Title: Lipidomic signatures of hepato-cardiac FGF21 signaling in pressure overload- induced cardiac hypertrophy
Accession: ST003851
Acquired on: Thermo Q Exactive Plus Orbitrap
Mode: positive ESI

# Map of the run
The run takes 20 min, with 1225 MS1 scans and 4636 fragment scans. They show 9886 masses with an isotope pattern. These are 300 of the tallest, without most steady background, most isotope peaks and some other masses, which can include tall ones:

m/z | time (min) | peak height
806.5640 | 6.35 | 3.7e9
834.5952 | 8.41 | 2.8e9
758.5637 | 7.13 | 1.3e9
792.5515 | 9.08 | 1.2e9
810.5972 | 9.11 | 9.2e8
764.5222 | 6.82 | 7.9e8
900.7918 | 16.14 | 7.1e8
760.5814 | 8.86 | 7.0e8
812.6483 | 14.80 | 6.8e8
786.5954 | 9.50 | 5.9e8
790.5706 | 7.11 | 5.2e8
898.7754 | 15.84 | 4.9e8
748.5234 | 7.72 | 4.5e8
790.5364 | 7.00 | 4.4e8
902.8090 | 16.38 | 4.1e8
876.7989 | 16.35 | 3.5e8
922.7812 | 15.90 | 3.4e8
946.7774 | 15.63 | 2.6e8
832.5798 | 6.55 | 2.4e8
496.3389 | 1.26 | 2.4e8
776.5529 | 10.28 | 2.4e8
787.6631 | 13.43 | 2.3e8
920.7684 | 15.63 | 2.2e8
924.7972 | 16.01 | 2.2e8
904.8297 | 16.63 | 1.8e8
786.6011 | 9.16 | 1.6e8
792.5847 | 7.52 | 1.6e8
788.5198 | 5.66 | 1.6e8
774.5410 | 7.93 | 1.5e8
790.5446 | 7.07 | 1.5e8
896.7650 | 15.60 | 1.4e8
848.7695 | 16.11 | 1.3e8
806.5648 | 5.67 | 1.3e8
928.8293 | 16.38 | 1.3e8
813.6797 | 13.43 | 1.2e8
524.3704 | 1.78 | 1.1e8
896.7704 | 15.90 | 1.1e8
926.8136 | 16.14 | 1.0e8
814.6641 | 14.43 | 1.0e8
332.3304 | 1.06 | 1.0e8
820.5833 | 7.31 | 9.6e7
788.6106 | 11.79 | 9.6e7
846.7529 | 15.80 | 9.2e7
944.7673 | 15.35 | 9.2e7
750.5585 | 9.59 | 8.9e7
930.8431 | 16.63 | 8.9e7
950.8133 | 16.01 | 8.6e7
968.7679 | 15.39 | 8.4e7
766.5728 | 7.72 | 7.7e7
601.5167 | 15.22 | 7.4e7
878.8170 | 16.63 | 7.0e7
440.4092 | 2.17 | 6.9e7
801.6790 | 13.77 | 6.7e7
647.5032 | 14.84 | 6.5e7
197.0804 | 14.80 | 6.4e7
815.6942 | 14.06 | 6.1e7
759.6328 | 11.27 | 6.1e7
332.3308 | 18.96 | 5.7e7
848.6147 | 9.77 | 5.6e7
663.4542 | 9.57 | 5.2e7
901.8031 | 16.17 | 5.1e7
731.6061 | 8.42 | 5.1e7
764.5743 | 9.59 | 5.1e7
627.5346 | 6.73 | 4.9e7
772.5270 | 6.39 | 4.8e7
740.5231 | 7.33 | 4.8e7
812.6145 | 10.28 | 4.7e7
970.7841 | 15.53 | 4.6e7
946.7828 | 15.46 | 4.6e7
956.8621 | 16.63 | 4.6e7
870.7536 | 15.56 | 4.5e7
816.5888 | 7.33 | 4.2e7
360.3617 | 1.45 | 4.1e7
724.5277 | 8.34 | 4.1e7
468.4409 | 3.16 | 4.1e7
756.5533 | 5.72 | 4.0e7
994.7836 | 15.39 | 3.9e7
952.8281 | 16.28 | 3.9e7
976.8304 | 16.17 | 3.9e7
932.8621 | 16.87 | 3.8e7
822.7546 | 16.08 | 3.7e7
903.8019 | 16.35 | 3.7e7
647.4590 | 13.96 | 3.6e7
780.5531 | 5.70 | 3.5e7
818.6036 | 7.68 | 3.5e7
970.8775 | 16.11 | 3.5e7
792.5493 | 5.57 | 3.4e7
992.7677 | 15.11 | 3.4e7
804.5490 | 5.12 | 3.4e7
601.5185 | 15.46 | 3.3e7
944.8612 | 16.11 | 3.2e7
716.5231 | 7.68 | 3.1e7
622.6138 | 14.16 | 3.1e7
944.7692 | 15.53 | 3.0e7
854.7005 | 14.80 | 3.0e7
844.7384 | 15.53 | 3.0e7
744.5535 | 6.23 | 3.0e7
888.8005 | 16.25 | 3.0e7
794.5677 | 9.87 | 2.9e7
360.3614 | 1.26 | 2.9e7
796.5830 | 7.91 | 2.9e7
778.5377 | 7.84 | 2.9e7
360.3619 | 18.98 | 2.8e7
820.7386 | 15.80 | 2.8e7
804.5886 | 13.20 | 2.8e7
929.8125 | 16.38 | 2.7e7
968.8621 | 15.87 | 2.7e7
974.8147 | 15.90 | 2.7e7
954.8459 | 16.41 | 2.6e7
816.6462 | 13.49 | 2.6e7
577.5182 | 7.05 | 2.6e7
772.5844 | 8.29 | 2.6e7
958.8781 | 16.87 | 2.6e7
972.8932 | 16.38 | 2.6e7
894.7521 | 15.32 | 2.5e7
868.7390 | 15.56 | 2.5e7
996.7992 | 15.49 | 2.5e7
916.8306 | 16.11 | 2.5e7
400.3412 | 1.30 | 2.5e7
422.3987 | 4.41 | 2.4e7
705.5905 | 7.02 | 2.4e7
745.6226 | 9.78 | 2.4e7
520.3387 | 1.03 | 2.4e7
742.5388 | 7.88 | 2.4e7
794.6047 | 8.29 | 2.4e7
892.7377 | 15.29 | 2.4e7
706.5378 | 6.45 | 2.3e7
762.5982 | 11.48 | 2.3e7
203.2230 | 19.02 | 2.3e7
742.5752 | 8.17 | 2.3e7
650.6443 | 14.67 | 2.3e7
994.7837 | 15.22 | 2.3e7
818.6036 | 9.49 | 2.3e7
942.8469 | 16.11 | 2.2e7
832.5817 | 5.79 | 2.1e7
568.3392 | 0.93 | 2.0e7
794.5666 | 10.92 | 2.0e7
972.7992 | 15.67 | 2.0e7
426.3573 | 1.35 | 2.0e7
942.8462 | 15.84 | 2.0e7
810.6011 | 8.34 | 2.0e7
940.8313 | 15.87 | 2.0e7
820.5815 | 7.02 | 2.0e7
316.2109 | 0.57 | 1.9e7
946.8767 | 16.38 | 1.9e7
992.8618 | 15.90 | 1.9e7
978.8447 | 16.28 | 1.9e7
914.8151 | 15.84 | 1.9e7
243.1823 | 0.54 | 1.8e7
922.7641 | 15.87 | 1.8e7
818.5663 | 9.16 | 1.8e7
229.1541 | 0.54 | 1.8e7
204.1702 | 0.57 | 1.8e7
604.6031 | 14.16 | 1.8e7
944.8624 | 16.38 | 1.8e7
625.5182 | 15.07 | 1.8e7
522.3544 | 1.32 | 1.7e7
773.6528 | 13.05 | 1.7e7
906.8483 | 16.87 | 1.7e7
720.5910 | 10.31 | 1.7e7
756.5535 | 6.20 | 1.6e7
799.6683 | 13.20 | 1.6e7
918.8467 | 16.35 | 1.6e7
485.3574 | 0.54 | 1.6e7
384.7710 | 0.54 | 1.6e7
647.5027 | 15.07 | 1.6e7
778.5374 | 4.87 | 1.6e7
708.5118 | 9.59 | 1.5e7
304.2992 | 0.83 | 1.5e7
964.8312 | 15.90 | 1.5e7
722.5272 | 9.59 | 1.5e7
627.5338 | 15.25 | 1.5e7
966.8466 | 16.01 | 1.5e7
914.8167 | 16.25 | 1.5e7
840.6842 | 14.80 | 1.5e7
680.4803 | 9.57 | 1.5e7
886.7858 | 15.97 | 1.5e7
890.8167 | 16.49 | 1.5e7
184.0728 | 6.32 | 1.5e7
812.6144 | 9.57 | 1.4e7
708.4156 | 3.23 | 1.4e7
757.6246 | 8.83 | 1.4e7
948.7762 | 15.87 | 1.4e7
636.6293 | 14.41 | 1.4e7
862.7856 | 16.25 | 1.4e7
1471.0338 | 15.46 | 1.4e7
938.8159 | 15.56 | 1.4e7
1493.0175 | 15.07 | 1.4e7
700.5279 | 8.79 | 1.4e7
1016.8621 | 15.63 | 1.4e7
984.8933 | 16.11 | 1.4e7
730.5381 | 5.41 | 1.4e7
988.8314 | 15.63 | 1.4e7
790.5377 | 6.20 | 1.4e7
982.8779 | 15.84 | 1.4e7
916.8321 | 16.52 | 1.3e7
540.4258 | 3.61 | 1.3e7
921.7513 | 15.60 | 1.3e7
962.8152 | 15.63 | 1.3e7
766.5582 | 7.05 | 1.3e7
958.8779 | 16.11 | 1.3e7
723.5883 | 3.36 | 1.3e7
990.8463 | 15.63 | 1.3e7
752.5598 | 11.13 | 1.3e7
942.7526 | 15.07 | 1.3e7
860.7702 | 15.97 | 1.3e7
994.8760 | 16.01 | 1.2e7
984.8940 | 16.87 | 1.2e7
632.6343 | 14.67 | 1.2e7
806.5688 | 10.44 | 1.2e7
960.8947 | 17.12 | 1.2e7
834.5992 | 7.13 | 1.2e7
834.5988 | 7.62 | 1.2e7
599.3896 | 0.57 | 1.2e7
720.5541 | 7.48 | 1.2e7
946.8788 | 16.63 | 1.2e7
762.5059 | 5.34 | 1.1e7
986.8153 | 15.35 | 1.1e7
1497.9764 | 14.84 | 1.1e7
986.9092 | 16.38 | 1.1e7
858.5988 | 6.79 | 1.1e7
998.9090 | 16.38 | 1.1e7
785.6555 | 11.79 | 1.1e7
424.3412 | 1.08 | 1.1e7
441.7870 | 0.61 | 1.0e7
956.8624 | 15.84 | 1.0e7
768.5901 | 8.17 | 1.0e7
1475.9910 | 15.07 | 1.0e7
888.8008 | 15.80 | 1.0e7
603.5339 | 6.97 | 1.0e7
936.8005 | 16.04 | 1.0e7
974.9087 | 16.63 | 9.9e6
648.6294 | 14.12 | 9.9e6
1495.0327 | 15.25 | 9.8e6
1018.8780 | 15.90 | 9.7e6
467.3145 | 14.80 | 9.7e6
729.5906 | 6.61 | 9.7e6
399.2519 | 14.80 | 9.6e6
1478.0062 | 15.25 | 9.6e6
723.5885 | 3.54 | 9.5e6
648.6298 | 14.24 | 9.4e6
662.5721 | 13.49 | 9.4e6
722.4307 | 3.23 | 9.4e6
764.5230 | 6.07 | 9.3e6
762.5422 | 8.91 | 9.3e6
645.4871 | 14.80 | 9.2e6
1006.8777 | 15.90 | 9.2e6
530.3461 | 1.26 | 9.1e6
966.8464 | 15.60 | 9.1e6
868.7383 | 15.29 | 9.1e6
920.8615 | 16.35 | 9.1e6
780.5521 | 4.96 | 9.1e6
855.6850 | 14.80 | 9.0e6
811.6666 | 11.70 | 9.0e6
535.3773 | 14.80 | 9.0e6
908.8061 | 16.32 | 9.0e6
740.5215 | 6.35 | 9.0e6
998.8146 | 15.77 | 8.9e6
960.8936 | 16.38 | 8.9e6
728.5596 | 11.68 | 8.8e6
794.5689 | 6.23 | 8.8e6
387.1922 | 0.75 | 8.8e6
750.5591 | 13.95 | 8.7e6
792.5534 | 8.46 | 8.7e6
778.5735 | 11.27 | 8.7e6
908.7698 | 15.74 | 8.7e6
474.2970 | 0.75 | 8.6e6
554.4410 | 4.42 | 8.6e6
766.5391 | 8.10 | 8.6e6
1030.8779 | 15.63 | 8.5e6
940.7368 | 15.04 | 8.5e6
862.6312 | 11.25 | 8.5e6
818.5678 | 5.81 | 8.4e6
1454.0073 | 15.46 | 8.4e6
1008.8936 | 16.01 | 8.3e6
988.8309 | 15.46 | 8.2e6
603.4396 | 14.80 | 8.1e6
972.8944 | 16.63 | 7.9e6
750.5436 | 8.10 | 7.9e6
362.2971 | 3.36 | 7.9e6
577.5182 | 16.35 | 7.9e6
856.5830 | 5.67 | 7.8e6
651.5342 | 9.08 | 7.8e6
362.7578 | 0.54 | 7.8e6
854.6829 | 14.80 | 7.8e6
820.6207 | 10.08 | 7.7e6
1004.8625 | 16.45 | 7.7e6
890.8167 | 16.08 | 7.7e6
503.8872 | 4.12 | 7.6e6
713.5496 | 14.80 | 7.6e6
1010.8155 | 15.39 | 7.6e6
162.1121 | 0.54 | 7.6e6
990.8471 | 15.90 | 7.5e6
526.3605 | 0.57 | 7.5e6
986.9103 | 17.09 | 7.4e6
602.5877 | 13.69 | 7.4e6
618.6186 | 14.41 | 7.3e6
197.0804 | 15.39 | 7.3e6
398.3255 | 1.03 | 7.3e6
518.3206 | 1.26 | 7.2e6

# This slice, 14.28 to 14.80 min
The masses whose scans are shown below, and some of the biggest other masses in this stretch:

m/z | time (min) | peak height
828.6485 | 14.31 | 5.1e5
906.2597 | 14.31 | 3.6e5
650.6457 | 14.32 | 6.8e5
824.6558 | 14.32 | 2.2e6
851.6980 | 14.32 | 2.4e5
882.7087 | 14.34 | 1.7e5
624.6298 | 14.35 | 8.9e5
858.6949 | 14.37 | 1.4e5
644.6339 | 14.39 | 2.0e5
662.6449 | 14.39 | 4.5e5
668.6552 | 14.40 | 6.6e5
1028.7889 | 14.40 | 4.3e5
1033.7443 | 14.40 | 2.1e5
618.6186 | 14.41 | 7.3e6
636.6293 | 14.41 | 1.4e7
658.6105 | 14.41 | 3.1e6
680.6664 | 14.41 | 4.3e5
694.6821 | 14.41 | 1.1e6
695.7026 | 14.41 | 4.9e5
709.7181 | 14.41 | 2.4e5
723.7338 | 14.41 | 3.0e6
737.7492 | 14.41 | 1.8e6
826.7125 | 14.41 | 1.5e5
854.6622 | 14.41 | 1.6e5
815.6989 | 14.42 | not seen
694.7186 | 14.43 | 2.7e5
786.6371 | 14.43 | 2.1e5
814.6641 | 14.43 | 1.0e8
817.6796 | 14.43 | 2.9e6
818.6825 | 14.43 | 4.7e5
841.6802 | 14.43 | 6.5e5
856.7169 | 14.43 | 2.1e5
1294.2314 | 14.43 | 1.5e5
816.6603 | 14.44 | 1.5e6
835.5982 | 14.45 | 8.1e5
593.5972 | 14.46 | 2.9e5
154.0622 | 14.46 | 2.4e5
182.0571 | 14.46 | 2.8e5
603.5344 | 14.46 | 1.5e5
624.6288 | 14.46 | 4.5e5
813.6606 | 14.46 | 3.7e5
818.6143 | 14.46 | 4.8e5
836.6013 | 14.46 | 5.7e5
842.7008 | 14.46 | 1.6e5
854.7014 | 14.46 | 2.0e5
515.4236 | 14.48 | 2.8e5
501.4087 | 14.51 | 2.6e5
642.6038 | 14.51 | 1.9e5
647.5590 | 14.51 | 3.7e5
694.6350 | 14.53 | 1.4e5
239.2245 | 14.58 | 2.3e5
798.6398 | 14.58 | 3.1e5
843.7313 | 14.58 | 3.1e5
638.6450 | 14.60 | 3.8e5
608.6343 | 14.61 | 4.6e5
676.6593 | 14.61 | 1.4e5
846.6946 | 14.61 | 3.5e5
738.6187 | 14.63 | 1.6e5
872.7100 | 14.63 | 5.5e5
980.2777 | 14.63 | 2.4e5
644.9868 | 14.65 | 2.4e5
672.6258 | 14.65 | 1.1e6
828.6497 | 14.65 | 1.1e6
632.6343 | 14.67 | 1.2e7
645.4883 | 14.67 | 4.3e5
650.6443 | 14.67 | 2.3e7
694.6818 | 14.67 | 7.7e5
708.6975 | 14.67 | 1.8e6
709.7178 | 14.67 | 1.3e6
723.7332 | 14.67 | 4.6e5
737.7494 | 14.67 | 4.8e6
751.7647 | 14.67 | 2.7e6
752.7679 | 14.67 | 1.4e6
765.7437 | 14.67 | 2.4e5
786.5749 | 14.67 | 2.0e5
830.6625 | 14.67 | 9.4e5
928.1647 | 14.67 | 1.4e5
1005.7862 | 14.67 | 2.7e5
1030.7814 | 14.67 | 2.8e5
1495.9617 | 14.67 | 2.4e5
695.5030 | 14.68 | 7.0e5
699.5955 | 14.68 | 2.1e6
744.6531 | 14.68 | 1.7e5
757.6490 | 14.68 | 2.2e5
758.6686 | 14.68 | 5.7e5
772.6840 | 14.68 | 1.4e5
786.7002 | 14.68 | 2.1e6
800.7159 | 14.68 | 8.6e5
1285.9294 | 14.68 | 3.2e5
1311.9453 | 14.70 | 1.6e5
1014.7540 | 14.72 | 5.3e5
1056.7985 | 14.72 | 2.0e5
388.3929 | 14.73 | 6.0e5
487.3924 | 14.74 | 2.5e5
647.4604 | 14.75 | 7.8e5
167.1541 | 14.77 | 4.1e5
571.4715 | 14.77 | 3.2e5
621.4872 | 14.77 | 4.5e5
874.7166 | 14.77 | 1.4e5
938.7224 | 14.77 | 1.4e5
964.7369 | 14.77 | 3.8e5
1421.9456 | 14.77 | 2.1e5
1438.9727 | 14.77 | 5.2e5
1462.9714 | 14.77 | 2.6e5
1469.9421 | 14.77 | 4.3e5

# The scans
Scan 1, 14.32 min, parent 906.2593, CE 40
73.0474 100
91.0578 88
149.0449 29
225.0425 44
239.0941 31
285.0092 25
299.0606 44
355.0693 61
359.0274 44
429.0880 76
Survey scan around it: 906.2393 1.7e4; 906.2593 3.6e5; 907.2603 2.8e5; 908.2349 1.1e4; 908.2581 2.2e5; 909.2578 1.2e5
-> Reads as siloxane background ion.

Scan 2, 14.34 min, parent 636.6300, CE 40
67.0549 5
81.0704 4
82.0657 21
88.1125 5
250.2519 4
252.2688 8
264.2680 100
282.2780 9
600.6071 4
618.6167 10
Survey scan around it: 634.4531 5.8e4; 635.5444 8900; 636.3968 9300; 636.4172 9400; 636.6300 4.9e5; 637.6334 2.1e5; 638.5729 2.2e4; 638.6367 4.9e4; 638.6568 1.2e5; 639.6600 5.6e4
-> Fragments are those of a ceramide. Mass fits Cer 18:1;O2/23:0, C41H81NO3, as [M+H]+.
Peaks:
- 67.0549 C5H7+
- 82.0657 C5H8N+
- 88.1125 C5H14N+
- 252.2688 C17H34N+
- 264.2680 C18H34N+
- 618.6167 C41H80NO2+ (H2O lost)

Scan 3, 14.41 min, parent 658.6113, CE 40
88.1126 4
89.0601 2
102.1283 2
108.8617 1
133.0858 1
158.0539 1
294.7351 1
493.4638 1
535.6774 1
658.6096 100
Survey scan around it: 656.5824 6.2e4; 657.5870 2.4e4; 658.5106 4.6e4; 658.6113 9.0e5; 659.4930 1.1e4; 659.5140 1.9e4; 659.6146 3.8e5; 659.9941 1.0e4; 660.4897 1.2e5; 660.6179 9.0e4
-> Comes out with scan 2, and together they fit one molecule, C41H81NO3, as [M+H]+ there and [M+Na]+ here. Tentatively the lipid Cer 41:1;O2 (C41H81NO3, [M+Na]+). This ion alone may not settle the call.
Peaks:
- 88.1126 C5H14N+
- 102.1283 C6H16N+
- 493.4638 C32H61O3+
- 658.6096 C41H81NNaO3+ (precursor)

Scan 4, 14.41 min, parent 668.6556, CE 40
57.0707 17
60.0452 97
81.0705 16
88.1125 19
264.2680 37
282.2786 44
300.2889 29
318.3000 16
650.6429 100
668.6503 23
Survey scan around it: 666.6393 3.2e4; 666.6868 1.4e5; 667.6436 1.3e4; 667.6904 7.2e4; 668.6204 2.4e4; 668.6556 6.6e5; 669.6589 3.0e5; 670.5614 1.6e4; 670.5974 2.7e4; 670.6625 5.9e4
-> Likely the lipid Cer 42:0;O3 (C42H85NO4, [M+H]+).
Peaks:
- 57.0707 C4H9+
- 60.0452 C2H6NO+
- 81.0705 C6H9+
- 88.1125 C5H14N+
- 264.2680 C18H34N+
- 282.2786 C18H36NO+
- 300.2889 C18H38NO2+
- 318.3000 C18H40NO3+
- 650.6429 C42H84NO3+ (H2O lost)
- 668.6503 C42H86NO4+ (precursor)

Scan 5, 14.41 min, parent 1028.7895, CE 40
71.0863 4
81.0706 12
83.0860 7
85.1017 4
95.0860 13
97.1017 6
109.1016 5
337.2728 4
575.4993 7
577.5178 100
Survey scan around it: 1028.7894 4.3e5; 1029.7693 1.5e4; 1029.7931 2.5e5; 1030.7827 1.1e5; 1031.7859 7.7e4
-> Fragments with one fitting formula: 97.1017 C7H13+, 95.0860 C7H11+, 83.0860 C6H11+, 81.0706 C6H9+. No formula scored well. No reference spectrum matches.

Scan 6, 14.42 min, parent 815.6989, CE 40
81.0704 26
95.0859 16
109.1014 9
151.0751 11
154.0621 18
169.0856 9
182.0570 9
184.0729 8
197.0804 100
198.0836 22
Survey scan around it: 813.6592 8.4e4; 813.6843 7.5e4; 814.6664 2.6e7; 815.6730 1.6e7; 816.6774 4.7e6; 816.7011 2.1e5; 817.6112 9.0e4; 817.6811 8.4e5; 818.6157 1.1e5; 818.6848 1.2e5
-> Tentative composition C47H96N2O6P+.

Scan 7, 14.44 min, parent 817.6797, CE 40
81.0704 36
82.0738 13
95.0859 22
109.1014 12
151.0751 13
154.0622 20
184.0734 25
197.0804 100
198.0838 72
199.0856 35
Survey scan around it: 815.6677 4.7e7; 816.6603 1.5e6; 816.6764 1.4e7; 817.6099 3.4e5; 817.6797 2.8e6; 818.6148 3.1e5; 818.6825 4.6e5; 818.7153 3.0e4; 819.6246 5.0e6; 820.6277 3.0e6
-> Fragments with one fitting formula: 109.1014 C8H13+, 95.0859 C7H11+, 81.0704 C6H9+. No formula scored well. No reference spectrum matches.

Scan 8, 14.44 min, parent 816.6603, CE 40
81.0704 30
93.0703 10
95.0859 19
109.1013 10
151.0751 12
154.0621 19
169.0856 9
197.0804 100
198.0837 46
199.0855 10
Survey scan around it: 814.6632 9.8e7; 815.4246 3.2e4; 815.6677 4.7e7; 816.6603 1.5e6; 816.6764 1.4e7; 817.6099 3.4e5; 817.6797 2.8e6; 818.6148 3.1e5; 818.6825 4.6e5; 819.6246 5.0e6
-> Fragments with one fitting formula: 109.1013 C8H13+, 95.0859 C7H11+, 93.0703 C7H9+, 81.0704 C6H9+. No formula scored well. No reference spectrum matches. The spectrum may be mixed.

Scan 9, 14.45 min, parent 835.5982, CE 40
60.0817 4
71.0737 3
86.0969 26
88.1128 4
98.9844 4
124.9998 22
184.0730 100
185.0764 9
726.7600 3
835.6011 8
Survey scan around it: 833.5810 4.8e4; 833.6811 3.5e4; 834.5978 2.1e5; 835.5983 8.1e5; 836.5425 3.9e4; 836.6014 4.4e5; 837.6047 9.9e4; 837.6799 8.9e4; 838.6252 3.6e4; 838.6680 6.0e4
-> Likely the lipid PC 40:6 (C48H84NO8P, [M+H]+). The selected precursor is its M+1 isotope peak.

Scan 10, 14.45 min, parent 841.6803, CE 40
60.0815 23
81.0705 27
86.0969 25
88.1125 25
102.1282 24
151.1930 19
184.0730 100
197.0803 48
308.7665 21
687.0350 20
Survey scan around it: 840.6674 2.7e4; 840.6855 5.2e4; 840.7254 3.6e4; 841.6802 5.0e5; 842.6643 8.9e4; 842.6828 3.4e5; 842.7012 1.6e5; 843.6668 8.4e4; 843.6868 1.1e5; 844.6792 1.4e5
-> Fragments with one fitting formula: 102.1282 C6H16N+, 88.1125 C5H14N+, 86.0969 C5H12N+, 81.0705 C6H9+, 60.0815 C3H10N+. No formula scored well. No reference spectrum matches.

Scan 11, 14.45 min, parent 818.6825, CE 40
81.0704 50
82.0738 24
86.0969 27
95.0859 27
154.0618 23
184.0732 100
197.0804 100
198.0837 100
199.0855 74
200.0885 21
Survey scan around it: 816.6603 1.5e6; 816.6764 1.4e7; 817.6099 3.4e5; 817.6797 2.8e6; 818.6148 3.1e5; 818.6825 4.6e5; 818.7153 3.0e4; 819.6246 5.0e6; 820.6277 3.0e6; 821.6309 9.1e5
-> Fragments with one fitting formula: 95.0859 C7H11+, 86.0969 C5H12N+, 81.0704 C6H9+. No formula scored well. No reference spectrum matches.

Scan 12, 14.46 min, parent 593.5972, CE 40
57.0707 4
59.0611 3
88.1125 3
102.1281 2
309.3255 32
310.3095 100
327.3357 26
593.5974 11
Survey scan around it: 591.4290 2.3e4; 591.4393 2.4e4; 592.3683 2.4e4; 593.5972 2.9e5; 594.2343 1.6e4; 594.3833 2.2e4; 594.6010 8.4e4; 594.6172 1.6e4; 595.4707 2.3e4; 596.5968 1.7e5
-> [M+H]+ of C38H76N2O2; probably CCCCCCCCCCCCCCCCCC(=O)NCCNC(=O)CCCCCCCCCCCCCCCCC or a near isomer. Class: Fatty Acyls.
Peaks:
- 309.3255 C20H41N2+
- 310.3095 C20H40NO+
- 593.5974 C38H77N2O2+ (precursor)

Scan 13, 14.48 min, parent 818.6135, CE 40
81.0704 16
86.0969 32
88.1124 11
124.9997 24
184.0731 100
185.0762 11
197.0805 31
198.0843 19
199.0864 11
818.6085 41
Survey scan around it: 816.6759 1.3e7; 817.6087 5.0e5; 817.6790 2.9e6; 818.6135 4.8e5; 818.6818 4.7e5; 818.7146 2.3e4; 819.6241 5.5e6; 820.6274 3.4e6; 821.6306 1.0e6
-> Fragments with one fitting formula: 88.1124 C5H14N+, 86.0969 C5H12N+, 81.0704 C6H9+. No formula scored well. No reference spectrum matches. The spectrum may be mixed.

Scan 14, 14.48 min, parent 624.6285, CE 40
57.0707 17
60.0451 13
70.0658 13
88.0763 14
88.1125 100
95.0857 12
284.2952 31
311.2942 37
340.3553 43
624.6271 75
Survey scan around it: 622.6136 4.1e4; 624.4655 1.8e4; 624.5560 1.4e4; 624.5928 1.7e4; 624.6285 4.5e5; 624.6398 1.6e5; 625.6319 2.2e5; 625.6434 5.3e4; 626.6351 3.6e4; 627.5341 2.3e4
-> Likely the lipid Cer 40:0;O2 (C40H81NO3, [M+H]+). This scan alone may not settle the call.
Peaks:
- 57.0707 C4H9+
- 60.0451 C2H6NO+
- 70.0658 C4H8N+
- 88.0763 C4H10NO+
- 88.1125 C5H14N+
- 95.0857 C7H11+
- 284.2952 C18H38NO+
- 311.2942 C20H39O2+
- 624.6271 C40H82NO3+ (precursor)

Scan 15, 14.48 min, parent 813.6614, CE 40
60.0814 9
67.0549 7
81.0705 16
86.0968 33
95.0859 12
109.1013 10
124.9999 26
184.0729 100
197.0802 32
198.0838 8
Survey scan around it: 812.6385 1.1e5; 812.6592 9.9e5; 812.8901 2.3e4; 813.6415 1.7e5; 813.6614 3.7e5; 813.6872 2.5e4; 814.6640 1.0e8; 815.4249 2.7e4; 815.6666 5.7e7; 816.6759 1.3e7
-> Fragments with one fitting formula: 109.1013 C8H13+, 95.0859 C7H11+, 86.0968 C5H12N+, 81.0705 C6H9+, 67.0549 C5H7+, 60.0814 C3H10N+. No formula scored well. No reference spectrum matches.

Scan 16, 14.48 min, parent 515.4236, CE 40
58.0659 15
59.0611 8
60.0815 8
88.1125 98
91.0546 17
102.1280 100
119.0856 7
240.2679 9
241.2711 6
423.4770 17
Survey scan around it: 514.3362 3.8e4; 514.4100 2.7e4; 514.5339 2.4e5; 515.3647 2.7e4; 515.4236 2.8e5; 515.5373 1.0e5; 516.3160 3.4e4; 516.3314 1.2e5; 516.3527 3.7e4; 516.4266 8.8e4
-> Fragments with one fitting formula: 119.0856 C9H11+, 102.1280 C6H16N+, 91.0546 C7H7+, 88.1125 C5H14N+, 60.0815 C3H10N+, 59.0611 C2H7N2+, 58.0659 C3H8N+. Tentative formulas, best first: C29H59N2O3S+ 0.29. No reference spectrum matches.

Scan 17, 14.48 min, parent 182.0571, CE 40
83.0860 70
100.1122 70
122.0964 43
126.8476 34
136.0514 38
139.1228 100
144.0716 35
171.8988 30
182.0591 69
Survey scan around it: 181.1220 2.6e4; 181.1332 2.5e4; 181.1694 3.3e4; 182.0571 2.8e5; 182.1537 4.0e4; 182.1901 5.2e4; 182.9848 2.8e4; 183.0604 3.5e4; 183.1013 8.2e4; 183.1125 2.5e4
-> Tentative composition C7H8N3O3+. This scan alone may not settle the call.

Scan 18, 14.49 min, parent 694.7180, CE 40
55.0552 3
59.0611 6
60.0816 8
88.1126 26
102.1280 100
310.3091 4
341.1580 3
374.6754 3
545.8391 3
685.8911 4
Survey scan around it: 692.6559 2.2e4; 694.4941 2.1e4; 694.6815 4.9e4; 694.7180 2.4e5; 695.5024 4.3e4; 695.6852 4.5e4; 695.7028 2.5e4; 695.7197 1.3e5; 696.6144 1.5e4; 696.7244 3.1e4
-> Fragments with one fitting formula: 102.1280 C6H16N+, 88.1126 C5H14N+, 60.0816 C3H10N+, 59.0611 C2H7N2+. Tentative formulas, best first: C49H92N+ 0.27; C44H92N3O2+ 0.12. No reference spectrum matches.

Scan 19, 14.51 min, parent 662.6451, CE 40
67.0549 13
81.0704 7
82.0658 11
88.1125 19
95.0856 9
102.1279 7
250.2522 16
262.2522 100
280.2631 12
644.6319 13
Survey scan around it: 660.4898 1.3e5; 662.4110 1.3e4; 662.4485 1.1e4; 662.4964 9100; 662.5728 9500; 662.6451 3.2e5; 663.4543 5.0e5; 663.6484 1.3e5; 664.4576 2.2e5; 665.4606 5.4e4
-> Lipid Cer 43:2;O2 (C43H83NO3, [M+H]+); chains and positions are not fixed.
Peaks:
- 67.0549 C5H7+
- 81.0704 C6H9+
- 82.0658 C5H8N+
- 88.1125 C5H14N+
- 95.0856 C7H11+
- 102.1279 C6H16N+
- 250.2522 C17H32N+
- 262.2522 C18H32N+
- 280.2631 C18H34NO+
- 644.6319 C43H82NO2+ (H2O lost)

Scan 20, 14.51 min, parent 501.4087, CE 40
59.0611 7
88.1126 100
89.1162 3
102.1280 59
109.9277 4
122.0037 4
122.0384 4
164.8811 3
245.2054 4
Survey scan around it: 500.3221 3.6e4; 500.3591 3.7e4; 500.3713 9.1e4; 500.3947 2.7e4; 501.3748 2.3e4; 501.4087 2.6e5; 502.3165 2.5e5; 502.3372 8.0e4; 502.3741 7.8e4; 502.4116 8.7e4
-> Tentative composition C24H57N2O8+. This ion alone may not settle the call.
Peaks:
- 59.0611 C2H7N2+
- 88.1126 C5H14N+
- 102.1280 C6H16N+

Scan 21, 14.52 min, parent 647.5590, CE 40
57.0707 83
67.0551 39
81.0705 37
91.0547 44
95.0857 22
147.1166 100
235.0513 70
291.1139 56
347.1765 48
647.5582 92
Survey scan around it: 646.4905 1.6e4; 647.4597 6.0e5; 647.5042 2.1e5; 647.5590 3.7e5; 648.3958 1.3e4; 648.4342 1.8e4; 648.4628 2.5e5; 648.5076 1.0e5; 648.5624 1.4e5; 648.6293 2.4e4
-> Tentative composition C39H76NaO5+. The spectrum may be mixed.
Peaks:
- 57.0707 C4H9+
- 67.0551 C5H7+
- 81.0705 C6H9+
- 91.0547 C7H7+
- 95.0857 C7H11+
- 147.1166 C11H15+
- 647.5582 C39H76NaO5+ (precursor)

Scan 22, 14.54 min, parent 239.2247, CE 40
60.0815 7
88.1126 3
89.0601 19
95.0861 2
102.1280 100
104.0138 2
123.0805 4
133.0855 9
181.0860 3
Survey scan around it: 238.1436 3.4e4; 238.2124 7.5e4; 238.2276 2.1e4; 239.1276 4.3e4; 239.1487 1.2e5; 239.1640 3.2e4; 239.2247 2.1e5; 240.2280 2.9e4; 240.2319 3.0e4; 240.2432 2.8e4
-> Fragments with one fitting formula: 102.1280 C6H16N+, 60.0815 C3H10N+. No formula scored well. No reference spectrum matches. The spectrum may be mixed.

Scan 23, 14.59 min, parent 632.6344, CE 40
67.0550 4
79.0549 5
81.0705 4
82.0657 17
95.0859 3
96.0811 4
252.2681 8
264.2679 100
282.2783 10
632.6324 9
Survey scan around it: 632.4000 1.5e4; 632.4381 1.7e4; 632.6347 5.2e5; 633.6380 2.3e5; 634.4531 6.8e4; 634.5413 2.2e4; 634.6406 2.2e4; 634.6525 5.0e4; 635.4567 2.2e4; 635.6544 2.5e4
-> Level 3: Cer 18:1;O2/24:0 | C42H83NO3 | [M+H-H2O]+.
Peaks:
- 67.0550 C5H7+
- 79.0549 C6H7+
- 82.0657 C5H8N+
- 252.2681 C17H34N+
- 264.2679 C18H34N+
- 282.2783 C18H36NO+
- 632.6324 C42H82NO2+ (precursor)

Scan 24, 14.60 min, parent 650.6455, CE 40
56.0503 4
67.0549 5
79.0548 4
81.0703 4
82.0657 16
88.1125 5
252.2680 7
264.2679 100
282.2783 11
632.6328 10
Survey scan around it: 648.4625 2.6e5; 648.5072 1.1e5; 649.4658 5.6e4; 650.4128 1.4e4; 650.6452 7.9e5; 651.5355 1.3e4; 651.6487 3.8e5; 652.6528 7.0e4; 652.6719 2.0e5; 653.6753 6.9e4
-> Appears at about the same time as scan 23, and together they fit one molecule, C42H83NO3, as [M+H-H2O]+ there and [M+H]+ here. [M+H]+ of Cer 18:1;O2/24:0, C42H83NO3 (rule-based lipid annotation).
Peaks:
- 56.0503 C3H6N+
- 67.0549 C5H7+
- 79.0548 C6H7+
- 82.0657 C5H8N+
- 88.1125 C5H14N+
- 252.2680 C17H34N+
- 264.2679 C18H34N+
- 282.2783 C18H36NO+
- 632.6328 C42H82NO2+ (H2O lost)

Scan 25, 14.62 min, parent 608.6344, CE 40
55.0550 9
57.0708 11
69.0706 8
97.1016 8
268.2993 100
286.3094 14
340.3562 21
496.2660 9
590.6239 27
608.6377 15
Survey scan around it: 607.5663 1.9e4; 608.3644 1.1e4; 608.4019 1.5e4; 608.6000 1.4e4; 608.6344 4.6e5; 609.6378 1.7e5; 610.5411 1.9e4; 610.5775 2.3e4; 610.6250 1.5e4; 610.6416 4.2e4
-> Ion C40H82NO2+, likely [M+H]+ of C40H81NO2; structure open.
Peaks:
- 55.0550 C4H7+
- 57.0708 C4H9+
- 69.0706 C5H9+
- 97.1016 C7H13+
- 268.2993 C18H38N+
- 340.3562 C22H46NO+
- 590.6239 C40H80NO+ (H2O lost)
- 608.6377 C40H82NO2+ (precursor)

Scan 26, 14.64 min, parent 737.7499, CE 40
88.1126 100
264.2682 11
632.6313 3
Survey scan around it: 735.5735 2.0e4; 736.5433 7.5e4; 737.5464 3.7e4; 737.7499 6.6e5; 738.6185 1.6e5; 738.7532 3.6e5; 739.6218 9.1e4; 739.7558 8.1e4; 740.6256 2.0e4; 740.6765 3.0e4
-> Tentative formulas, best first: C47H97N2O3+ 0.52. Top candidate: [M+H]+ of C47H96N2O3. Under C47H97N2O3+: assigned product ions: 264.2682 C18H34N+, 88.1126 C5H14N+. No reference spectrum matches.

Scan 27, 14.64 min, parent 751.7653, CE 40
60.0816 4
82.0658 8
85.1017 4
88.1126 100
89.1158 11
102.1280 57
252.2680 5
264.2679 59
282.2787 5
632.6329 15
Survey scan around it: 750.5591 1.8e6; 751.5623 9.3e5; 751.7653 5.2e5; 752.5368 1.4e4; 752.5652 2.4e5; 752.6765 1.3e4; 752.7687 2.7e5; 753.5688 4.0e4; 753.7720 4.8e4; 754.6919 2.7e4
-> Fragments with one fitting formula: 102.1280 C6H16N+, 88.1126 C5H14N+, 82.0658 C5H8N+. Tentative formulas, best first: C48H99N2O3+ 0.24. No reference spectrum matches. The spectrum may be mixed.

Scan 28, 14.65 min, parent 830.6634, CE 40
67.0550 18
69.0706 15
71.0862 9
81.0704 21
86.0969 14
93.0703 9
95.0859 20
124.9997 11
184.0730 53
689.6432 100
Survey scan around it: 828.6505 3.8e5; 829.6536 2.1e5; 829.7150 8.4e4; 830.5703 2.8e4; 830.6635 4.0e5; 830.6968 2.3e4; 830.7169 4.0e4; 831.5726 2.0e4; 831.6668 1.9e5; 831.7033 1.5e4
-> The ion is C47H93NO8P+.
Peaks:
- 67.0550 C5H7+
- 69.0706 C5H9+
- 71.0862 C5H11+
- 81.0704 C6H9+
- 86.0969 C5H12N+
- 93.0703 C7H9+
- 95.0859 C7H11+
- 124.9997 C2H6O4P+
- 184.0730 C5H15NO4P+
- 689.6432 C45H85O4+

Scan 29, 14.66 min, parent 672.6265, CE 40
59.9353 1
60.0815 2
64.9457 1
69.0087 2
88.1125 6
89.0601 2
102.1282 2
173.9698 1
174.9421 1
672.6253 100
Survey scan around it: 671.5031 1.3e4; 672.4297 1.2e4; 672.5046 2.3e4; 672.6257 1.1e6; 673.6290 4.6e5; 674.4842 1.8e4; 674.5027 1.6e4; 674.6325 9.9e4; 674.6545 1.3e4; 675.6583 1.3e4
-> Lipid Cer 42:1;O2 (C42H83NO3, [M+Na]+); chains and positions are not fixed. This ion alone may not settle the call.
Peaks:
- 60.0815 C3H10N+
- 88.1125 C5H14N+
- 102.1282 C6H16N+
- 672.6253 C42H83NNaO3+ (precursor)

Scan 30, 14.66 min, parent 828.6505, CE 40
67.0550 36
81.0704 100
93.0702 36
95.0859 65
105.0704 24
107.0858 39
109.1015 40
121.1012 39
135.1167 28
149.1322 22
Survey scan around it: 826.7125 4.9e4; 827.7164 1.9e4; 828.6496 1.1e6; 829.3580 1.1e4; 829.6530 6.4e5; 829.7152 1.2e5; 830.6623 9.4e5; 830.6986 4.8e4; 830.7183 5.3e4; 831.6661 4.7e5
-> Fragments with one fitting formula: 149.1322 C11H17+, 135.1167 C10H15+, 121.1012 C9H13+, 109.1015 C8H13+, 107.0858 C8H11+, 105.0704 C8H9+, 95.0859 C7H11+, 93.0702 C7H9+, 81.0704 C6H9+, 67.0550 C5H7+. No formula scored well. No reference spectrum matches.

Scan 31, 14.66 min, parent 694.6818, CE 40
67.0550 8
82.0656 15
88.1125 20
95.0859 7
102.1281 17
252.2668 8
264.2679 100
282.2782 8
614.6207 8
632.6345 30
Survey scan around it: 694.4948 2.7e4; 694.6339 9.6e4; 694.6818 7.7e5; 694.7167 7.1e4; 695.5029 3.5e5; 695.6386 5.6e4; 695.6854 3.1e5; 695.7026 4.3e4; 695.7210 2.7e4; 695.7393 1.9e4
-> Fragments with one fitting formula: 102.1281 C6H16N+, 95.0859 C7H11+, 88.1125 C5H14N+, 82.0656 C5H8N+, 67.0550 C5H7+. Tentative formulas, best first: C43H88N3O3+ 0.47. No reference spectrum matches.

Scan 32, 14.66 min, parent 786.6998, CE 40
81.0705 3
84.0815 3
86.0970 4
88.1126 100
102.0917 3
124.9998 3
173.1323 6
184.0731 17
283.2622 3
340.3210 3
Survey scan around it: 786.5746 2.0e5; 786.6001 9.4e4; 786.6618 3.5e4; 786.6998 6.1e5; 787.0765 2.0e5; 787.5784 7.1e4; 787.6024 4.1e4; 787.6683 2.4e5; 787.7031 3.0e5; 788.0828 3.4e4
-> Fragments with one fitting formula: 173.1323 C13H17+, 88.1126 C5H14N+. No formula scored well. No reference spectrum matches.

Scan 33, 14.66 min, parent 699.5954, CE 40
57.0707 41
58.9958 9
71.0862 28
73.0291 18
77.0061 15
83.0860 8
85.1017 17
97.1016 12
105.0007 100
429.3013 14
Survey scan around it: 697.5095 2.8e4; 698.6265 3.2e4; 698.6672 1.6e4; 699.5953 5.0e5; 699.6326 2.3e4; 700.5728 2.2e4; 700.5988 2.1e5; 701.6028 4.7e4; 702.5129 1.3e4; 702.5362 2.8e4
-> Ion C42H83O5S+, likely [M+H]+ of C42H82O5S; structure open.
Peaks:
- 57.0707 C4H9+
- 58.9958 C2H3S+
- 71.0862 C5H11+
- 73.0291 C3H5O2+
- 77.0061 C2H5OS+
- 83.0860 C6H11+
- 85.1017 C6H13+
- 97.1016 C7H13+
- 105.0007 C3H5O2S+

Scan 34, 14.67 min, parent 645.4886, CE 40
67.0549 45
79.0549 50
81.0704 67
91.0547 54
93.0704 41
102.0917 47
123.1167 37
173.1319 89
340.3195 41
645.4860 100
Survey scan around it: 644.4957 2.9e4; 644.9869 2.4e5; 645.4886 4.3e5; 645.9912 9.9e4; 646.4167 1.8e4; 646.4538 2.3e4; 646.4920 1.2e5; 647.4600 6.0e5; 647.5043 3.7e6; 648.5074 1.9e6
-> Fragments with one fitting formula: 123.1167 C9H15+, 93.0704 C7H9+, 91.0547 C7H7+, 81.0704 C6H9+, 79.0549 C6H7+, 67.0549 C5H7+. No formula scored well. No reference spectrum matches.

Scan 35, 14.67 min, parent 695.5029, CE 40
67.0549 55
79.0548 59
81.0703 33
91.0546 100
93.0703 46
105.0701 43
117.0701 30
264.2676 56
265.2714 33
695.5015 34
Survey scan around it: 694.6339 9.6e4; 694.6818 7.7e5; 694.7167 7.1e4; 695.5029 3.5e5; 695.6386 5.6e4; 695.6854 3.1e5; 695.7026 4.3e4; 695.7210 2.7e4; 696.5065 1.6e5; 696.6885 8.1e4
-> Fragments with one fitting formula: 117.0701 C9H9+, 105.0701 C8H9+, 93.0703 C7H9+, 91.0546 C7H7+, 81.0703 C6H9+, 79.0548 C6H7+, 67.0549 C5H7+. No formula scored well. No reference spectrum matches. The spectrum may be mixed.

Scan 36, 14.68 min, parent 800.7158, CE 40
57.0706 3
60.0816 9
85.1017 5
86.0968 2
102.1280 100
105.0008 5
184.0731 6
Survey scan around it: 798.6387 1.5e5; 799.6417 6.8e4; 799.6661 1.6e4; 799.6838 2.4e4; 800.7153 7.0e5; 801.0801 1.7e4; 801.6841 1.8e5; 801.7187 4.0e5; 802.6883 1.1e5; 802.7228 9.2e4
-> Fragments with one fitting formula: 102.1280 C6H16N+, 85.1017 C6H13+, 60.0816 C3H10N+. No formula scored well. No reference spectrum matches.

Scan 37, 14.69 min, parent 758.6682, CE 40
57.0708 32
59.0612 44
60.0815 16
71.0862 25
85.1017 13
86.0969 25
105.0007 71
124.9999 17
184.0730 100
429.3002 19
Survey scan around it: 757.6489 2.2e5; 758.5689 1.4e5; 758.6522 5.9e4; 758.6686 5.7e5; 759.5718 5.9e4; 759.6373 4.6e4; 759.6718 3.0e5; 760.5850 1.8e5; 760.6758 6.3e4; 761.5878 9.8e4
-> Fragments with one fitting formula: 86.0969 C5H12N+, 85.1017 C6H13+, 71.0862 C5H11+, 60.0815 C3H10N+, 59.0612 C2H7N2+, 57.0708 C4H9+. No formula scored well. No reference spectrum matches.

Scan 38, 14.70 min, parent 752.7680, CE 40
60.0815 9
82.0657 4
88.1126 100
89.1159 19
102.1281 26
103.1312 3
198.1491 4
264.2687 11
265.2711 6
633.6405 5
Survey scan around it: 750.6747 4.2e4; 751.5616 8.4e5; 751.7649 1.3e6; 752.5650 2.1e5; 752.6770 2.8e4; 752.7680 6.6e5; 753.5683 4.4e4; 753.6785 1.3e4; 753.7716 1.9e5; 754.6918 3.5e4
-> Fragments with one fitting formula: 102.1281 C6H16N+, 88.1126 C5H14N+, 60.0815 C3H10N+. Tentative formulas, best first: C52H98NO+ 0.28. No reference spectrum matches.

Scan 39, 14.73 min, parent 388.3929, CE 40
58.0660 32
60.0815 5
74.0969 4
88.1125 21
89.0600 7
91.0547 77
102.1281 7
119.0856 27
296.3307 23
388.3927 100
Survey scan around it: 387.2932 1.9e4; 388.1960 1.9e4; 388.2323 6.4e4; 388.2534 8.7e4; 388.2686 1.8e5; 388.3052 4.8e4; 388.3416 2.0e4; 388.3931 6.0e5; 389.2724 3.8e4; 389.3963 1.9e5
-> [M]+ of C27H50N; probably N-Benzyldimethylstearyl ammonium, CCCCCCCCCCCCCCCCCC[N+](C)(C)Cc1ccccc1 or a near isomer. Class: Benzene and substituted derivatives.
Peaks:
- 58.0660 C3H8N+
- 60.0815 C3H10N+
- 74.0969 C4H12N+
- 88.1125 C5H14N+
- 91.0547 C7H7+
- 102.1281 C6H16N+
- 119.0856 C9H11+
- 296.3307 C20H42N+ (C7H8 lost)
- 388.3927 C27H50N+ (precursor)

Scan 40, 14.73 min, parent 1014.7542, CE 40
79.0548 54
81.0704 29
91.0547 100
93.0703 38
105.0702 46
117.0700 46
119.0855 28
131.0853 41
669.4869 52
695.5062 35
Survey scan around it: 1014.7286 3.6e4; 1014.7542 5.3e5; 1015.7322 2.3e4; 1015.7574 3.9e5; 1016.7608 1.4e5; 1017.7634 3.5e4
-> The ion is C67H100NO6+.
Peaks:
- 79.0548 C6H7+
- 81.0704 C6H9+
- 91.0547 C7H7+
- 93.0703 C7H9+
- 105.0702 C8H9+
- 117.0700 C9H9+
- 119.0855 C9H11+
- 131.0853 C10H11+
- 669.4869 C45H65O4+
- 695.5062 C47H67O4+

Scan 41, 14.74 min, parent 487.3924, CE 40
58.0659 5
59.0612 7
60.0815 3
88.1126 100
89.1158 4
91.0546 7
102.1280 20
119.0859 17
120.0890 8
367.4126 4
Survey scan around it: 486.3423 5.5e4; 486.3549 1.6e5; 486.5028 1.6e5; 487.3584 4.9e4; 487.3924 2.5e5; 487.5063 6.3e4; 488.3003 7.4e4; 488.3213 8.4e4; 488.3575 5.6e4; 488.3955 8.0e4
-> Tentative formulas, best first: C27H55N2O3S+ 0.51. Top candidate: [M+H]+ of C27H54N2O3S. Under C27H55N2O3S+: assigned product ions: 119.0859 C9H11+, 102.1280 C6H16N+, 91.0546 C7H7+, 88.1126 C5H14N+, 59.0612 C2H7N2+, 58.0659 C3H8N+. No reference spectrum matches.

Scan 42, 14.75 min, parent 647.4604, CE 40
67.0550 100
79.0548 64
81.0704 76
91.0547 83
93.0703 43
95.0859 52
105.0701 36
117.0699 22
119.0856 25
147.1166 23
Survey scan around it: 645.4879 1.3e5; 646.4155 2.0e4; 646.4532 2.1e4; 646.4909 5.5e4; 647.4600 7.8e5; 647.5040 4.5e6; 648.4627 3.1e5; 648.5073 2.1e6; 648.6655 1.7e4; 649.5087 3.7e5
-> Fragments with one fitting formula: 147.1166 C11H15+, 119.0856 C9H11+, 117.0699 C9H9+, 105.0701 C8H9+, 95.0859 C7H11+, 93.0703 C7H9+, 91.0547 C7H7+, 81.0704 C6H9+, 79.0548 C6H7+, 67.0550 C5H7+. Tentative formulas, best first: C35H68O8P+ 0.19; C37H63N2O7+ 0.09. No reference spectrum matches. The spectrum may be mixed.

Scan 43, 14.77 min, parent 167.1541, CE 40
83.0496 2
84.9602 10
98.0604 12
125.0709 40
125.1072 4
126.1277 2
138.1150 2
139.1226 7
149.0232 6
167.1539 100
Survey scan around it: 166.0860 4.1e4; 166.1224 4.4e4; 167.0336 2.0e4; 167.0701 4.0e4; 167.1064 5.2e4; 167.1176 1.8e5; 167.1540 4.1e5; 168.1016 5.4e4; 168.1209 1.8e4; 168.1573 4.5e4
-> Tentative composition C10H19N2+.

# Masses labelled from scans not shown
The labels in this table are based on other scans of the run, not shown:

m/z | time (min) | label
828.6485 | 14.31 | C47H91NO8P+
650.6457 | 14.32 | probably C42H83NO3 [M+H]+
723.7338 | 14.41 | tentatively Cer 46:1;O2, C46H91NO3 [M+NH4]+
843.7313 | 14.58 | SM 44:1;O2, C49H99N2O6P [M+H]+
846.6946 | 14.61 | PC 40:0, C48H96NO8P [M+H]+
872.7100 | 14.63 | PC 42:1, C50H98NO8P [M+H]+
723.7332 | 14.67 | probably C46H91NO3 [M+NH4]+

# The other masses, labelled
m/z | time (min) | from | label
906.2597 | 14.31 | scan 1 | probably a siloxane background ion
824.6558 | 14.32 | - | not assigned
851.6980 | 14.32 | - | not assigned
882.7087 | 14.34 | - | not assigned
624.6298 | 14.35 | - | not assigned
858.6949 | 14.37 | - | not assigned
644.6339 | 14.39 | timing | probably [M+H-H2O]+ of the molecule that gives 662.6449 (Cer 43:2;O2)
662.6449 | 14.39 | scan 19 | Cer 43:2;O2, C43H83NO3 [M+H]+
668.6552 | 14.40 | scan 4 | likely Cer 42:0;O3, C42H85NO4 [M+H]+
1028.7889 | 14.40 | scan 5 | not assigned
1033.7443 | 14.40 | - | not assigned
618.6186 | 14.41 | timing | probably [M+H-H2O]+ of the molecule that gives 636.6293 (Cer 18:1;O2/23:0)
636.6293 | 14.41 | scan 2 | Cer 18:1;O2/23:0, C41H81NO3 [M+H]+
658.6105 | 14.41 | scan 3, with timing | probably [M+Na]+ of the molecule that gives 636.6293 (Cer 18:1;O2/23:0)
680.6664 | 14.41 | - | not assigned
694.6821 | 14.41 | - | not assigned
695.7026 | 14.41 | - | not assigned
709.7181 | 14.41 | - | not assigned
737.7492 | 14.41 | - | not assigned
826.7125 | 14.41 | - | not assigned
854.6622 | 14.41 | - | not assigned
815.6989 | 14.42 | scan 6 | tentatively C47H96N2O6P+ (not in the survey scan, so doubtful)
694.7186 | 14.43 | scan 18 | not assigned
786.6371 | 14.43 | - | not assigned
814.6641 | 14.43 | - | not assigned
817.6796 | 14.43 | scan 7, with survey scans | probably an isotope peak of 814.6641
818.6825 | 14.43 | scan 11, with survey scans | probably an isotope peak of 814.6641
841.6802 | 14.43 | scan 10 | not assigned
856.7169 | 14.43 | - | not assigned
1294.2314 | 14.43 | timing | probably [2M+Na]+ of the molecule that gives 636.6293 (Cer 18:1;O2/23:0)
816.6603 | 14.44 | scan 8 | not assigned
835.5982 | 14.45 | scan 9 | perhaps an isotope peak of C48H85NO8P+
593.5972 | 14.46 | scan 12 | likely CCCCCCCCCCCCCCCCCC(=O)NCCNC(=O)CCCCCCCCCCCCCCCCC or an isomer, C38H76N2O2 [M+H]+, usually a lab contaminant
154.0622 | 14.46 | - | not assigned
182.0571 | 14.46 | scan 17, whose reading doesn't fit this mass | not assigned
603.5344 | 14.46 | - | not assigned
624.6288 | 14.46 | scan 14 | likely Cer 40:0;O2, C40H81NO3 [M+H]+
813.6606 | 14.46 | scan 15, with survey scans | probably an isotope peak of 812.6583
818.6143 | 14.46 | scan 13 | not assigned
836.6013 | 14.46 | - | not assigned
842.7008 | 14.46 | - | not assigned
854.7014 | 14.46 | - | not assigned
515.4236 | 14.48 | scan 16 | not assigned
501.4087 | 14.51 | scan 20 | tentatively C24H57N2O8+
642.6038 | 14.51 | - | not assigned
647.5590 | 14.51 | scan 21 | tentatively C39H76NaO5+ (the spectrum may be mixed)
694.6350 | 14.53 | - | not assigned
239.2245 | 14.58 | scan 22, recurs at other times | not assigned (perhaps background, or a peak's tail)
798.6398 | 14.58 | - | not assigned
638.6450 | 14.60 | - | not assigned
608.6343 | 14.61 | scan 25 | probably C40H81NO2 [M+H]+
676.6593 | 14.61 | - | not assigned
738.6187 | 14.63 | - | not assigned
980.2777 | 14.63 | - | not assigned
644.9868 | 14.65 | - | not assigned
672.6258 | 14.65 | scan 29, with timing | probably [M+Na]+ of the molecule that gives 650.6443 (Cer 18:1;O2/24:0)
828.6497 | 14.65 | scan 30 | not assigned
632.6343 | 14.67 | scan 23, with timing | probably [M+H-H2O]+ of the molecule that gives 650.6443 (Cer 18:1;O2/24:0)
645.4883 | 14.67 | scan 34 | not assigned
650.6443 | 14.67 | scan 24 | Cer 18:1;O2/24:0, C42H83NO3 [M+H]+
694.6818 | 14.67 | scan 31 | not assigned
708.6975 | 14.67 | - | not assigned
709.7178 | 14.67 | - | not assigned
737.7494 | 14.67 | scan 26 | not assigned
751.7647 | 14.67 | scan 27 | not assigned
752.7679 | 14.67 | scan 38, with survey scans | probably an isotope peak of 751.7647
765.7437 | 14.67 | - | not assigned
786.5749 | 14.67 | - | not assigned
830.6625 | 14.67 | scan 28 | C47H93NO8P+
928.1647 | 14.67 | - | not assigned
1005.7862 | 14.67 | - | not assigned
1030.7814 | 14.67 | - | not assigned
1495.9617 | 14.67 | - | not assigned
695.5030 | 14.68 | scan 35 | not assigned
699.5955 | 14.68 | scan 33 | probably C42H82O5S [M+H]+
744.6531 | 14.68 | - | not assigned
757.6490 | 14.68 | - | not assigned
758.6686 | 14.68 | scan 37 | not assigned
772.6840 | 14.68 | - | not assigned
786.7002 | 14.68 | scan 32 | not assigned
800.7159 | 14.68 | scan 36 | not assigned
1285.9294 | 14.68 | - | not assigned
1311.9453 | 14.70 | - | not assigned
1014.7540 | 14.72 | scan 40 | C67H100NO6+
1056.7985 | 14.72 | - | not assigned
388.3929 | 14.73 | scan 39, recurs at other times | likely N-Benzyldimethylstearyl ammonium or an isomer, C27H50N [M]+, usually a lab contaminant (perhaps background, or a peak's tail)
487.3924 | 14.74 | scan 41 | not assigned
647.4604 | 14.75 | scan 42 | not assigned
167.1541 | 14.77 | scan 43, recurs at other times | tentatively C10H19N2+ (perhaps background, or a peak's tail)
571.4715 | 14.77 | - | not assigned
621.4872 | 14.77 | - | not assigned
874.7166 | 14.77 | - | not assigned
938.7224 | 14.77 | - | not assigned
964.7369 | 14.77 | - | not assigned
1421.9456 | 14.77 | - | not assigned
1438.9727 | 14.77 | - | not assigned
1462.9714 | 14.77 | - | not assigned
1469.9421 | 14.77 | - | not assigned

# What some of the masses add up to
- At 14.39 min, 2 masses probably come from one molecule, Cer 43:2;O2 (C43H83NO3): 662.6449 [M+H]+ and 644.6339 [M+H-H2O]+.
- At 14.41 min, 4 masses probably come from one molecule, Cer 18:1;O2/23:0 (C41H81NO3): 636.6293 [M+H]+, 658.6105 [M+Na]+, 618.6186 [M+H-H2O]+ and 1294.2314 [2M+Na]+.
- At 14.67 min, 3 masses probably come from one molecule, Cer 18:1;O2/24:0 (C42H83NO3): 650.6443 [M+H]+, 672.6258 [M+Na]+ and 632.6343 [M+H-H2O]+.